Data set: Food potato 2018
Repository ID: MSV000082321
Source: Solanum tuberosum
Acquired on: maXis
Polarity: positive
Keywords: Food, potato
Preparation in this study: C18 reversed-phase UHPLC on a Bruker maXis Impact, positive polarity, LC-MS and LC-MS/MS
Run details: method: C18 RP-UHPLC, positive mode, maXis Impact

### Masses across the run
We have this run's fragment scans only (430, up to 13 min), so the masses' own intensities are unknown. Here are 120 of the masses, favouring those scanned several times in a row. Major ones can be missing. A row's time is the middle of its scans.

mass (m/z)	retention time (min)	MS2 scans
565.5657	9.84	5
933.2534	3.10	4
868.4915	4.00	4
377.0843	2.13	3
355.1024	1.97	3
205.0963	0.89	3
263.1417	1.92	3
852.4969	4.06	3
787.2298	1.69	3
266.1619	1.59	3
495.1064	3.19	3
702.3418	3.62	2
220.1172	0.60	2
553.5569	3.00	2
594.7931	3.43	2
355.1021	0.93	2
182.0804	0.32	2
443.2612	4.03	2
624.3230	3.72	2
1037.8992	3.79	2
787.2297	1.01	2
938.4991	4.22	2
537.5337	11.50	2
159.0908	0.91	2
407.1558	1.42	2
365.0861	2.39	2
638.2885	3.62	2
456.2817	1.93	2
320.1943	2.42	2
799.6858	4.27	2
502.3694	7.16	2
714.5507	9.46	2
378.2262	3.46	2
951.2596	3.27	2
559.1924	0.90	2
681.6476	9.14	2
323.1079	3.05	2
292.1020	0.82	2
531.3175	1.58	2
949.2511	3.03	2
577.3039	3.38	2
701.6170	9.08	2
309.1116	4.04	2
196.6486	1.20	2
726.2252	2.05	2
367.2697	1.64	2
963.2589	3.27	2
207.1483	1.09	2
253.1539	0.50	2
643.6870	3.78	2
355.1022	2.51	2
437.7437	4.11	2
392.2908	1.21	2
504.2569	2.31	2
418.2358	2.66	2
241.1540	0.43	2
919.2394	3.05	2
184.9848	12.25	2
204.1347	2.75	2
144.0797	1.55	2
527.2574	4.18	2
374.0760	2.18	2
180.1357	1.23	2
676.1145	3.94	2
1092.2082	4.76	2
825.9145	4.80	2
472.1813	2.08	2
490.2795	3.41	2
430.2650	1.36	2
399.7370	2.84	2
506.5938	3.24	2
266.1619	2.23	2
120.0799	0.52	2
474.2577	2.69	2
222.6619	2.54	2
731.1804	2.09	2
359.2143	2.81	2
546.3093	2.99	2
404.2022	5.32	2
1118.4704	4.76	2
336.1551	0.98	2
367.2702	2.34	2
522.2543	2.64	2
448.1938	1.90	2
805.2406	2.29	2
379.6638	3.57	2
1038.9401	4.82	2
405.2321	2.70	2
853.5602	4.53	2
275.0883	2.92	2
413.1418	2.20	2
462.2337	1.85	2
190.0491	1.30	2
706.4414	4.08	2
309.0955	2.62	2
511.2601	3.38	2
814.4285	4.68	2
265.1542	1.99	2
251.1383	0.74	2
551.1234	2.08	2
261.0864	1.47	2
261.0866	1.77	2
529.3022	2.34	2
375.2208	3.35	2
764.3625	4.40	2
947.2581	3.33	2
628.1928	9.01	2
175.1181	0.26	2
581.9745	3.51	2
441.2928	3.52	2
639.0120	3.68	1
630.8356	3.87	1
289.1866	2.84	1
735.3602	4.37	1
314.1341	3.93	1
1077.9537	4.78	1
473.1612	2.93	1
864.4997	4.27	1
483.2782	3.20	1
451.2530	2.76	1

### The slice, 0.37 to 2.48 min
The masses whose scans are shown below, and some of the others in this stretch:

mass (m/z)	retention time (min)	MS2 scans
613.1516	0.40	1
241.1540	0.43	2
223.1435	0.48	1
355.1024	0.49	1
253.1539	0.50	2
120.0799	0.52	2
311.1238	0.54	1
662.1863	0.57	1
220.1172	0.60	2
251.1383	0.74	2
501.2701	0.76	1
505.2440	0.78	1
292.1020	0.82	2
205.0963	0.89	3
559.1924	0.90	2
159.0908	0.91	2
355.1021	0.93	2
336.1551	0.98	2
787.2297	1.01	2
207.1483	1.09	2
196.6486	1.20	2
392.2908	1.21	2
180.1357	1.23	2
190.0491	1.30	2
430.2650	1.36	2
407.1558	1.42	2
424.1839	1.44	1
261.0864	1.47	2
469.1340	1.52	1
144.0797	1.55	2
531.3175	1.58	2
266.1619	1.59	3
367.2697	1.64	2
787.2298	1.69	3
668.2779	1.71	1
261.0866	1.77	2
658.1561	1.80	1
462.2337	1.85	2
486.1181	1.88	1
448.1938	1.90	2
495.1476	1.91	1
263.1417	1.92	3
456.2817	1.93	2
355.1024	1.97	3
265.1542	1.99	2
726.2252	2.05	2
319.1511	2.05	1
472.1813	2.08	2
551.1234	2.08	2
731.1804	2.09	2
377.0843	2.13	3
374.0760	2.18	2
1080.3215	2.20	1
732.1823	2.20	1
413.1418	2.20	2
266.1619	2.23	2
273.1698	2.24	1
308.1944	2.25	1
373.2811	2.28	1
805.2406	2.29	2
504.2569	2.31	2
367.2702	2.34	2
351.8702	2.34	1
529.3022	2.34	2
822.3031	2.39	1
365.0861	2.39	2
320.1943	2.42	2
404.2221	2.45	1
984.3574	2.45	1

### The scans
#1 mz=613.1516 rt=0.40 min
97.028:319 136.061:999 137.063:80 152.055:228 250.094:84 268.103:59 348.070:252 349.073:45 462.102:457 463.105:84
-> C20H26N10O11P+; most likely C20H25N10O11P as [M+H]+. No structure assigned. Class: Purine nucleotides.
Ranked candidates for C20H25N10O11P [M+H]+:
- Nc1nc2c(ncn2C2OC(CO)C(O)C2OP(=O)(O)OCC2OC(n3cnc4c(N)ncnc43)C(O)C2O)c(=O)[nH]1, p=0.24
- Nc1nc2c(ncn2C2OC(COP(=O)(O)OC3C(CO)OC(n4cnc5c(N)ncnc54)C3O)C(O)C2O)c(=O)[nH]1, p=0.17
- Nc1nc2c(ncn2C2OC(CO)C(OP(=O)(O)OCC3OC(n4cnc5c(N)ncnc54)C(O)C3O)C2O)c(=O)[nH]1, p=0.07
- Nc1nc2c(ncn2C2OC(COP(=O)(O)OCC3OC(n4cnc5c(N)ncnc54)C(O)C3O)C(O)C2O)c(=O)[nH]1, p=0.03
- none of these, p=0.49
Fragment ions:
- 97.028 = C5H5O2+

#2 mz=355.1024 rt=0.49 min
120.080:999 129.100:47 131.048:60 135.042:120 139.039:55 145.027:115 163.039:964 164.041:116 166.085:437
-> Ranked ion formulas (unconfirmed): C17H15N4O5+, score 0.21. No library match.

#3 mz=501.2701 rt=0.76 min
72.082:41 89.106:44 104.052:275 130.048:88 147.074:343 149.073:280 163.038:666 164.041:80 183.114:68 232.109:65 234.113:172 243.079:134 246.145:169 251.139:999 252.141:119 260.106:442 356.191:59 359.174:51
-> [2M+H]+ of C13H18N2O3; a weak lead is Caffeoyl putrescin, NCCCCNC(=O)C=Cc1ccc(O)c(O)c1 or something close to it. This ion alone may not settle the call.
Fragment ions:
- 359.174 = C23H23N2O2+
- 260.106 = C18H14NO+
- 251.139 = C13H19N2O3+
- 243.079 = C18H11O+
- 232.109 = C17H14N+
- 163.038 = C9H7O3+
- 147.074 = C5H11N2O3+
- 130.048 = C5H8NO3+
- 89.106 = C4H13N2+
- 72.082 = C4H10N+

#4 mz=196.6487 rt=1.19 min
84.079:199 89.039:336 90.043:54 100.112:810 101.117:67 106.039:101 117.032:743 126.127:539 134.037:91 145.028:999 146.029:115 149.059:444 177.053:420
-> No formula scored well. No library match.

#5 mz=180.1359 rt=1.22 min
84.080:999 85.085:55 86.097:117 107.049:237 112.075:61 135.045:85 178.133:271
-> Low-mass fragments fit 86.097 C5H12N+, 84.080 C5H10N+. No formula scored well. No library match.

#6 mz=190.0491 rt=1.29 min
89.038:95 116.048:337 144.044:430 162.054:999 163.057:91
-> [M+H]+ of C10H7NO3, probably Kynurenic acid, O=C(O)c1cc(=O)c2ccccc2[nH]1. Class: Quinolines and derivatives.
Ranked candidates for C10H7NO3 [M+H]+:
- Kynurenic acid, O=C(O)c1cc(=O)c2ccccc2[nH]1, p=0.79
- 8-hydroxy-2-quinolinecarboxylic acid, O=C(O)c1ccc2cccc(O)c2n1, p=0.05
- none of these, p=0.16
Fragment ions:
- 162.054 = C9H8NO2+
- 144.044 = C9H6NO+
- 116.048 = C8H6N+
- 89.038 = C7H5+

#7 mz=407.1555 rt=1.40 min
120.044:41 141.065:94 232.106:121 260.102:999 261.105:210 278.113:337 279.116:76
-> Tentative composition C18H23N4O7+. Class: Carboxylic acids and derivatives.
Fragment ions:
- 278.113 = C13H16N3O4+
- 260.102 = C13H14N3O3+
- 232.106 = C12H14N3O2+
- 141.065 = C6H9N2O2+
- 120.044 = C7H6NO+

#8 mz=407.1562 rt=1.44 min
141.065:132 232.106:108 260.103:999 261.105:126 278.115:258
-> Tentative composition C18H23N4O7+. Class: Carboxylic acids and derivatives.
Fragment ions:
- 232.106 = C12H14N3O2+
- 141.065 = C6H9N2O2+

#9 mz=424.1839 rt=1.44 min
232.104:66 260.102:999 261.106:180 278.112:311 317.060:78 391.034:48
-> Ranked ion formulas (unconfirmed): C16H31N3O8P+, score 0.12. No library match.

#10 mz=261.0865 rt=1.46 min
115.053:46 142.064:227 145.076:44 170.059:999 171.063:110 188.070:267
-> [M+H]+ of C13H12N2O4; best candidate, uncertain: O=C(O)C1Cc2c([nH]c3ccccc23)C(C(=O)O)N1.
Ranked candidates for C13H12N2O4 [M+H]+:
- O=C(O)C1Cc2c([nH]c3ccccc23)C(C(=O)O)N1, p=0.59
- none of these, p=0.41
Fragment ions:
- 188.070 = C11H10NO2+
- 170.059 = C11H8NO+
- 145.076 = C9H9N2+
- 142.064 = C10H8N+
- 115.053 = C9H7+

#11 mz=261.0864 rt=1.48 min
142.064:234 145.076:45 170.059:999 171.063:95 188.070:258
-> [M+H]+ of C13H12N2O4; best candidate, uncertain: O=C(O)C1Cc2c([nH]c3ccccc23)C(C(=O)O)N1.
Ranked candidates for C13H12N2O4 [M+H]+:
- O=C(O)C1Cc2c([nH]c3ccccc23)C(C(=O)O)N1, p=0.59
- none of these, p=0.41
Fragment ions:
- 188.070 = C11H10NO2+
- 170.059 = C11H8NO+
- 145.076 = C9H9N2+
- 142.064 = C10H8N+

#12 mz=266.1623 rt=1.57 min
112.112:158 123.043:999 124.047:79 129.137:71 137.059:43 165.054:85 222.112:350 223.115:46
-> Low-mass fragments fit 129.137 C7H17N2+, 112.112 C7H14N+. No formula scored well. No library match.

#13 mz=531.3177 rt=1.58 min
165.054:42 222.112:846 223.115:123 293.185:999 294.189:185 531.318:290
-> [M+H]+ of C28H42N4O6, probably Kukoamine A, O=C(CCc1ccc(O)c(O)c1)NCCCNCCCCNCCCNC(=O)CCc1ccc(O)c(O)c1. Class: Phenols.
Ranked candidates for C28H42N4O6 [M+H]+:
- Kukoamine A, O=C(CCc1ccc(O)c(O)c1)NCCCNCCCCNCCCNC(=O)CCc1ccc(O)c(O)c1, p=0.80
- Kukoamine B, NCCCN(CCCCNCCCNC(=O)CCc1ccc(O)c(O)c1)C(=O)CCc1ccc(O)c(O)c1, p=0.14
- none of these, p=0.06
Fragment ions:
- 531.318 = precursor
- 222.112 = C12H16NO3+ (*CCCNC(=O)CCc1ccc(O)c(O)c1)
- 165.054 = C9H9O3+ (*C(=O)CCc1ccc(O)c(O)c1)

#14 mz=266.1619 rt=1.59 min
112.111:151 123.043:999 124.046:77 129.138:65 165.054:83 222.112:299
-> Low-mass fragments fit 129.138 C7H17N2+, 112.111 C7H14N+. Ranked ion formulas (unconfirmed): C12H20N5O2+, score 0.10. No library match.

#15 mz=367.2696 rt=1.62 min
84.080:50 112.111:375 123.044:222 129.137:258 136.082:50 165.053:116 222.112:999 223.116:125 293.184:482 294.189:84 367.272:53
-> [M+H]+ of C19H34N4O3; a weak lead is NCCCNCCCCNCCCNC(=O)CCc1ccc(O)c(O)c1 or something close to it. Class: Phenols.
Ranked candidates for C19H34N4O3 [M+H]+:
- NCCCNCCCCNCCCNC(=O)CCc1ccc(O)c(O)c1, p=0.45
- NCCCNCCCCN(CCCN)C(=O)CCc1ccc(O)c(O)c1, p=0.05
- none of these, p=0.50
Fragment ions:
- 293.184 = C16H25N2O3+
- 222.112 = C12H16NO3+
- 165.053 = C9H9O3+
- 129.137 = C7H17N2+
- 123.044 = C7H7O2+
- 112.111 = C7H14N+
- 84.080 = C5H10N+

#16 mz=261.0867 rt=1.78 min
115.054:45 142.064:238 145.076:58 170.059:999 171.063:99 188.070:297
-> [M+H]+ of C13H12N2O4; best candidate, uncertain: O=C(O)C1Cc2c([nH]c3ccccc23)C(C(=O)O)N1.
Ranked candidates for C13H12N2O4 [M+H]+:
- O=C(O)C1Cc2c([nH]c3ccccc23)C(C(=O)O)N1, p=0.59
- none of these, p=0.41
Fragment ions:
- 188.070 = C11H10NO2+
- 170.059 = C11H8NO+
- 145.076 = C9H9N2+
- 142.064 = C10H8N+
- 115.054 = C9H7+

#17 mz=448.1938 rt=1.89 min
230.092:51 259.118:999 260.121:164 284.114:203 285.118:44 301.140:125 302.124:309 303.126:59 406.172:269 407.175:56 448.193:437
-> [M+H]+ of C19H25N7O6; best candidate, uncertain: NC1=NC2NCC(CNc3ccc(C(=O)NC(CCC(=O)O)C(=O)O)cc3)NC2C(=O)N1. Class: Carboxylic acids and derivatives.
Ranked candidates for C19H25N7O6 [M+H]+:
- NC1=NC2NCC(CNc3ccc(C(=O)NC(CCC(=O)O)C(=O)O)cc3)NC2C(=O)N1, p=0.59
- none of these, p=0.41
Fragment ions:
- 448.193 = precursor
- 406.172 = C18H24N5O6+
- 302.124 = C14H16N5O3+

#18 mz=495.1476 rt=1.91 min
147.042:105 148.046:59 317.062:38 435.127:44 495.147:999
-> Tentative composition C23H27O12+.
Ranked candidates for C23H26O12 [M+H]+:
- CC(=O)OCC1OC(OC(=O)C=Cc2ccc(O)cc2)C(OC(C)=O)C(OC(C)=O)C1OC(C)=O, p=0.07
- COC(=O)C=Cc1ccc(OC2OC(C(=O)OC)C(OC(C)=O)C(OC(C)=O)C2OC(C)=O)cc1, p=0.03
- none of these, p=0.90
Fragment ions:
- 495.147 = precursor
- 435.127 = C21H23O10+
- 317.062 = C16H13O7+
- 147.042 = C9H7O2+

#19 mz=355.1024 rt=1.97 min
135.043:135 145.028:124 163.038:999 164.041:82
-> C16H18O9, seen as [M+H]+. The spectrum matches Chlorogenic Acid, O=C(C=Cc1ccc(O)c(O)c1)OC1CC(O)(C(=O)O)CC(O)C1O (MSI level 2). Alternative with the same formula: Cryptochlorogenic acid (O=C(C=Cc1ccc(O)c(O)c1)OC1C(O)CC(O)(C(=O)O)CC1O). Belongs to Organooxygen compounds.
Fragment ions:
- 163.038 = C9H7O3+
- 145.028 = C9H5O2+
- 135.043 = C8H7O2+

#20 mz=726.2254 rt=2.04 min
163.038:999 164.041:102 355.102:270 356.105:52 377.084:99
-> Elutes with scan 19, and together they fit one molecule, C16H18O9, as [M+H]+ there and [2M+NH4]+ here. [2M+NH4]+ of C16H18O9; a weak lead is Chlorogenic Acid, O=C(C=Cc1ccc(O)c(O)c1)OC1CC(O)(C(=O)O)CC(O)C1O or something close to it. This ion alone may not settle the call.
Fragment ions:
- 377.084 = C18H17O9+
- 355.102 = C16H19O9+
- 163.038 = C9H7O3+

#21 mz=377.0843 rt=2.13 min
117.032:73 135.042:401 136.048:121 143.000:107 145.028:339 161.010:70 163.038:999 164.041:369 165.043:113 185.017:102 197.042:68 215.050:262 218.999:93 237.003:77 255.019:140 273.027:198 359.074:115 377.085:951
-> [M+Na]+ of C16H18O9; best candidate, uncertain: Chlorogenic Acid, O=C(C=Cc1ccc(O)c(O)c1)OC1CC(O)(C(=O)O)CC(O)C1O.
Ranked candidates for C16H18O9 [M+Na]+:
- Chlorogenic Acid, O=C(C=Cc1ccc(O)c(O)c1)OC1CC(O)(C(=O)O)CC(O)C1O, p=0.55
- Cryptochlorogenic acid, O=C(C=Cc1ccc(O)c(O)c1)OC1C(O)CC(O)(C(=O)O)CC1O, p=0.13
- 1-Caffeoylquinic acid, O=C(C=Cc1ccc(O)c(O)c1)OC1(C(=O)O)CC(O)C(O)C(O)C1, p=0.05
- none of these, p=0.27
Fragment ions:
- 377.085 = precursor
- 359.074 = C16H16NaO8+
- 215.050 = C7H12NaO6+
- 163.038 = C9H7O3+
- 145.028 = C9H5O2+
- 117.032 = C8H5O+

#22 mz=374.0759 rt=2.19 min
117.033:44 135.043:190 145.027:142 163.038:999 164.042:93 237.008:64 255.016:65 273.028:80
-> No formula scored well. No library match.

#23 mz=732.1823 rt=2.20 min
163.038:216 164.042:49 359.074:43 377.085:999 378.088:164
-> Tentative composition C32H36NaO18+. What was isolated is the M+1 isotope of that ion.

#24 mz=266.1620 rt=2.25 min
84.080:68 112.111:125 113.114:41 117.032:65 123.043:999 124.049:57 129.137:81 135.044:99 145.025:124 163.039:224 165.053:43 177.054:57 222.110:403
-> Low-mass fragments fit 129.137 C7H17N2+, 112.111 C7H14N+, 84.080 C5H10N+. No formula scored well. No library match.

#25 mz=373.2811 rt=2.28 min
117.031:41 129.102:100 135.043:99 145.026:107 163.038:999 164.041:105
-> C18H37N4O4+; most likely C18H36N4O4 as [M+H]+. No structure assigned. A better scan would help confirm this.
Fragment ions:
- 163.038 = C9H7O3+
- 135.043 = C8H7O2+

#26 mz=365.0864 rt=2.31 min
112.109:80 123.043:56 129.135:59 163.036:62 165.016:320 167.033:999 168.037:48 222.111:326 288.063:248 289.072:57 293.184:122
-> Tentative composition C17H17O9+.
Fragment ions:
- 167.033 = C8H7O4+
- 165.016 = C8H5O4+
- 123.043 = C7H7O2+

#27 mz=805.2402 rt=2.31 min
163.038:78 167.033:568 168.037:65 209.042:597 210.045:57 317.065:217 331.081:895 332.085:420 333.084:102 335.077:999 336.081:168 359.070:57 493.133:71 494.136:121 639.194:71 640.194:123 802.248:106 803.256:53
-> C34H45O22+; most likely C34H44O22 as [M+H]+. No structure assigned. A better scan would help confirm this.
Fragment ions:
- 331.081 = C17H15O7+
- 317.065 = C16H13O7+
- 209.042 = C10H9O5+
- 167.033 = C8H7O4+
- 163.038 = C9H7O3+

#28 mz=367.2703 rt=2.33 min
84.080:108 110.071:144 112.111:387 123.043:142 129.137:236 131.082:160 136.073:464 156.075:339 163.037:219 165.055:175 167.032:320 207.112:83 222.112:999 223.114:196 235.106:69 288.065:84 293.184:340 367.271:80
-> [M+H]+ of C19H34N4O3; a weak lead is NCCCNCCCCNCCCNC(=O)CCc1ccc(O)c(O)c1 or something close to it. Class: Phenols.
Ranked candidates for C19H34N4O3 [M+H]+:
- NCCCNCCCCNCCCNC(=O)CCc1ccc(O)c(O)c1, p=0.47
- NCCCNCCCCN(CCCN)C(=O)CCc1ccc(O)c(O)c1, p=0.05
- none of these, p=0.48
Fragment ions:
- 367.271 = precursor
- 293.184 = C16H25N2O3+
- 222.112 = C12H16NO3+
- 207.112 = C11H15N2O2+
- 163.037 = C9H7O3+
- 156.075 = C6H10N3O2+
- 131.082 = C5H11N2O2+
- 129.137 = C7H17N2+
- 123.043 = C7H7O2+
- 112.111 = C7H14N+
- 110.071 = C5H8N3+
- 84.080 = C5H10N+

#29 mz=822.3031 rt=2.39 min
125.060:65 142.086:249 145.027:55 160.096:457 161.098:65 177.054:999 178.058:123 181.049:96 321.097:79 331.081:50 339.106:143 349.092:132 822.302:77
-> Tentative composition C35H52NO21+.
Fragment ions:
- 822.302 = precursor
- 339.106 = C16H19O8+
- 331.081 = C17H15O7+
- 181.049 = C9H9O4+
- 177.054 = C10H9O3+
- 160.096 = C7H14NO3+
- 145.027 = C9H5O2+
- 142.086 = C7H12NO2+
- 125.060 = C7H9O2+

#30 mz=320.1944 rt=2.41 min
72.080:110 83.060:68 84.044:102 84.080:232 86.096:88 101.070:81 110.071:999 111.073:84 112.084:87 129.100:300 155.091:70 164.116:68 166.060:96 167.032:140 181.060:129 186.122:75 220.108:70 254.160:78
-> Low-mass fragments fit 101.070 C4H9N2O+, 86.096 C5H12N+, 84.080 C5H10N+, 84.044 C4H6NO+, 83.060 C4H7N2+, 72.080 C4H10N+. No formula scored well. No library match.

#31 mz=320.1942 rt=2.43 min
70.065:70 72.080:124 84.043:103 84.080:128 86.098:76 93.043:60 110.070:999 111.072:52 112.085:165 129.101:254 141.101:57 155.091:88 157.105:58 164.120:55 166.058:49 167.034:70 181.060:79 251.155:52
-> Low-mass fragments fit 84.080 C5H10N+, 72.080 C4H10N+, 70.065 C4H8N+. No formula scored well. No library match.

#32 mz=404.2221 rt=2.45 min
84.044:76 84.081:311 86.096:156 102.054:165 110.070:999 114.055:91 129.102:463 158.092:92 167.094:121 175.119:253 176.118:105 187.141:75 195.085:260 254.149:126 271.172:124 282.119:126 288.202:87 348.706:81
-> Low-mass fragments fit 114.055 C5H8NO2+, 102.054 C4H8NO2+, 86.096 C5H12N+, 84.081 C5H10N+, 84.044 C4H6NO+. No formula scored well. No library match.

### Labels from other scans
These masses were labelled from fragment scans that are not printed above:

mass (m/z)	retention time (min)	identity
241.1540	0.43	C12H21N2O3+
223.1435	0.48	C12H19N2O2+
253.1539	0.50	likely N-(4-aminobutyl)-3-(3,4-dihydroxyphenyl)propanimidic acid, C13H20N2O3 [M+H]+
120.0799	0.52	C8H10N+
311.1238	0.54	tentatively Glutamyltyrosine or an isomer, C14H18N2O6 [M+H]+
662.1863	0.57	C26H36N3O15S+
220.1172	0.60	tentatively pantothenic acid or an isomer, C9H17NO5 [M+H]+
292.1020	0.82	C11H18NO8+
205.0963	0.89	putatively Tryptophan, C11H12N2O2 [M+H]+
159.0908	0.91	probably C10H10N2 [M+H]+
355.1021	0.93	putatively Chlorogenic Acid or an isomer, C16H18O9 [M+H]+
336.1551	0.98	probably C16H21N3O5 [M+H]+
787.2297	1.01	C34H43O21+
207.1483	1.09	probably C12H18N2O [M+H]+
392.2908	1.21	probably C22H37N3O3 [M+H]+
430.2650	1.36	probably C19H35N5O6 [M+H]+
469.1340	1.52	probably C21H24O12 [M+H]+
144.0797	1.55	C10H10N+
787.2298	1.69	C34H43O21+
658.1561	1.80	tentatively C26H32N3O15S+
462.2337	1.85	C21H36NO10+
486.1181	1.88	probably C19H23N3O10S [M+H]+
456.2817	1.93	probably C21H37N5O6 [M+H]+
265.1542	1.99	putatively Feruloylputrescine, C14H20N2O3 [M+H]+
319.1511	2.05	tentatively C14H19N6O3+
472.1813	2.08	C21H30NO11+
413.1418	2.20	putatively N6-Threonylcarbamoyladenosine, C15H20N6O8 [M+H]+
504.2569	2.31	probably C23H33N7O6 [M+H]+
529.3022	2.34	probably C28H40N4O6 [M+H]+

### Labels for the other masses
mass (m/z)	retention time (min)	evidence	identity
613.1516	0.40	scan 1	probably C20H25N10O11P [M+H]+
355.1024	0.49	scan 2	unknown
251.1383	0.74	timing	probably [M+H]+ of the molecule that gives 501.2701 (tentatively Caffeoyl putrescin or an isomer)
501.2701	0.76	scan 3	tentatively Caffeoyl putrescin or an isomer, C13H18N2O3 [2M+H]+
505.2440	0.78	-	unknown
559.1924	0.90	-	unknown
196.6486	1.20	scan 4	unknown
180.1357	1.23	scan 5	unknown
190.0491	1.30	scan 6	likely Kynurenic acid, C10H7NO3 [M+H]+
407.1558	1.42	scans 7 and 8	tentatively C18H23N4O7+
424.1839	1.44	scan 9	unknown
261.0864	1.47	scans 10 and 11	tentatively O=C(O)C1Cc2c([nH]c3ccccc23)C(C(=O)O)N1, C13H12N2O4 [M+H]+
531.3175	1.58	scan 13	likely Kukoamine A, C28H42N4O6 [M+H]+
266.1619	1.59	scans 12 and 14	unknown
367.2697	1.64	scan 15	tentatively NCCCNCCCCNCCCNC(=O)CCc1ccc(O)c(O)c1 or an isomer, C19H34N4O3 [M+H]+
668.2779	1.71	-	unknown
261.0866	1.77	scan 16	tentatively O=C(O)C1Cc2c([nH]c3ccccc23)C(C(=O)O)N1, C13H12N2O4 [M+H]+
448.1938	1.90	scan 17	tentatively NC1=NC2NCC(CNc3ccc(C(=O)NC(CCC(=O)O)C(=O)O)cc3)NC2C(=O)N1, C19H25N7O6 [M+H]+
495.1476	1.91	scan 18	tentatively C23H27O12+
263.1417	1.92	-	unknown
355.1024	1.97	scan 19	putatively Chlorogenic Acid or an isomer, C16H18O9 [M+H]+
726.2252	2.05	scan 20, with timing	probably [2M+NH4]+ of the molecule that gives 355.1024 (putatively Chlorogenic Acid or an isomer)
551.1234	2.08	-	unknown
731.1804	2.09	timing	probably [2M+Na]+ of the molecule that gives 377.0843 (tentatively Chlorogenic Acid)
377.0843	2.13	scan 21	tentatively Chlorogenic Acid, C16H18O9 [M+Na]+
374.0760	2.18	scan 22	unknown
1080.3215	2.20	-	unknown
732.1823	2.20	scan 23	perhaps an isotope peak of C32H36NaO18+
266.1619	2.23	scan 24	unknown
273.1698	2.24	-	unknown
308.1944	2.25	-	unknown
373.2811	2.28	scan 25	probably C18H36N4O4 [M+H]+
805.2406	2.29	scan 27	probably C34H44O22 [M+H]+
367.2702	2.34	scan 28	tentatively NCCCNCCCCNCCCNC(=O)CCc1ccc(O)c(O)c1 or an isomer, C19H34N4O3 [M+H]+
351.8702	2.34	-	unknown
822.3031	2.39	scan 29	tentatively C35H52NO21+
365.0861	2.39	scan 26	tentatively C17H17O9+
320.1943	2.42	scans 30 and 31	unknown
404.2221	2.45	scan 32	unknown
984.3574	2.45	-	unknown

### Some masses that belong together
- At 0.76 min, 2 masses probably come from one molecule, tentatively Caffeoyl putrescin or an isomer (C13H18N2O3): 501.2701 [2M+H]+ and 251.1383 [M+H]+.
- At 1.97 min, 2 masses probably come from one molecule, putatively Chlorogenic Acid or an isomer (C16H18O9): 355.1024 [M+H]+ and 726.2252 [2M+NH4]+.
- At 2.13 min, 2 masses probably come from one molecule, tentatively Chlorogenic Acid (C16H18O9): 377.0843 [M+Na]+ and 731.1804 [2M+Na]+.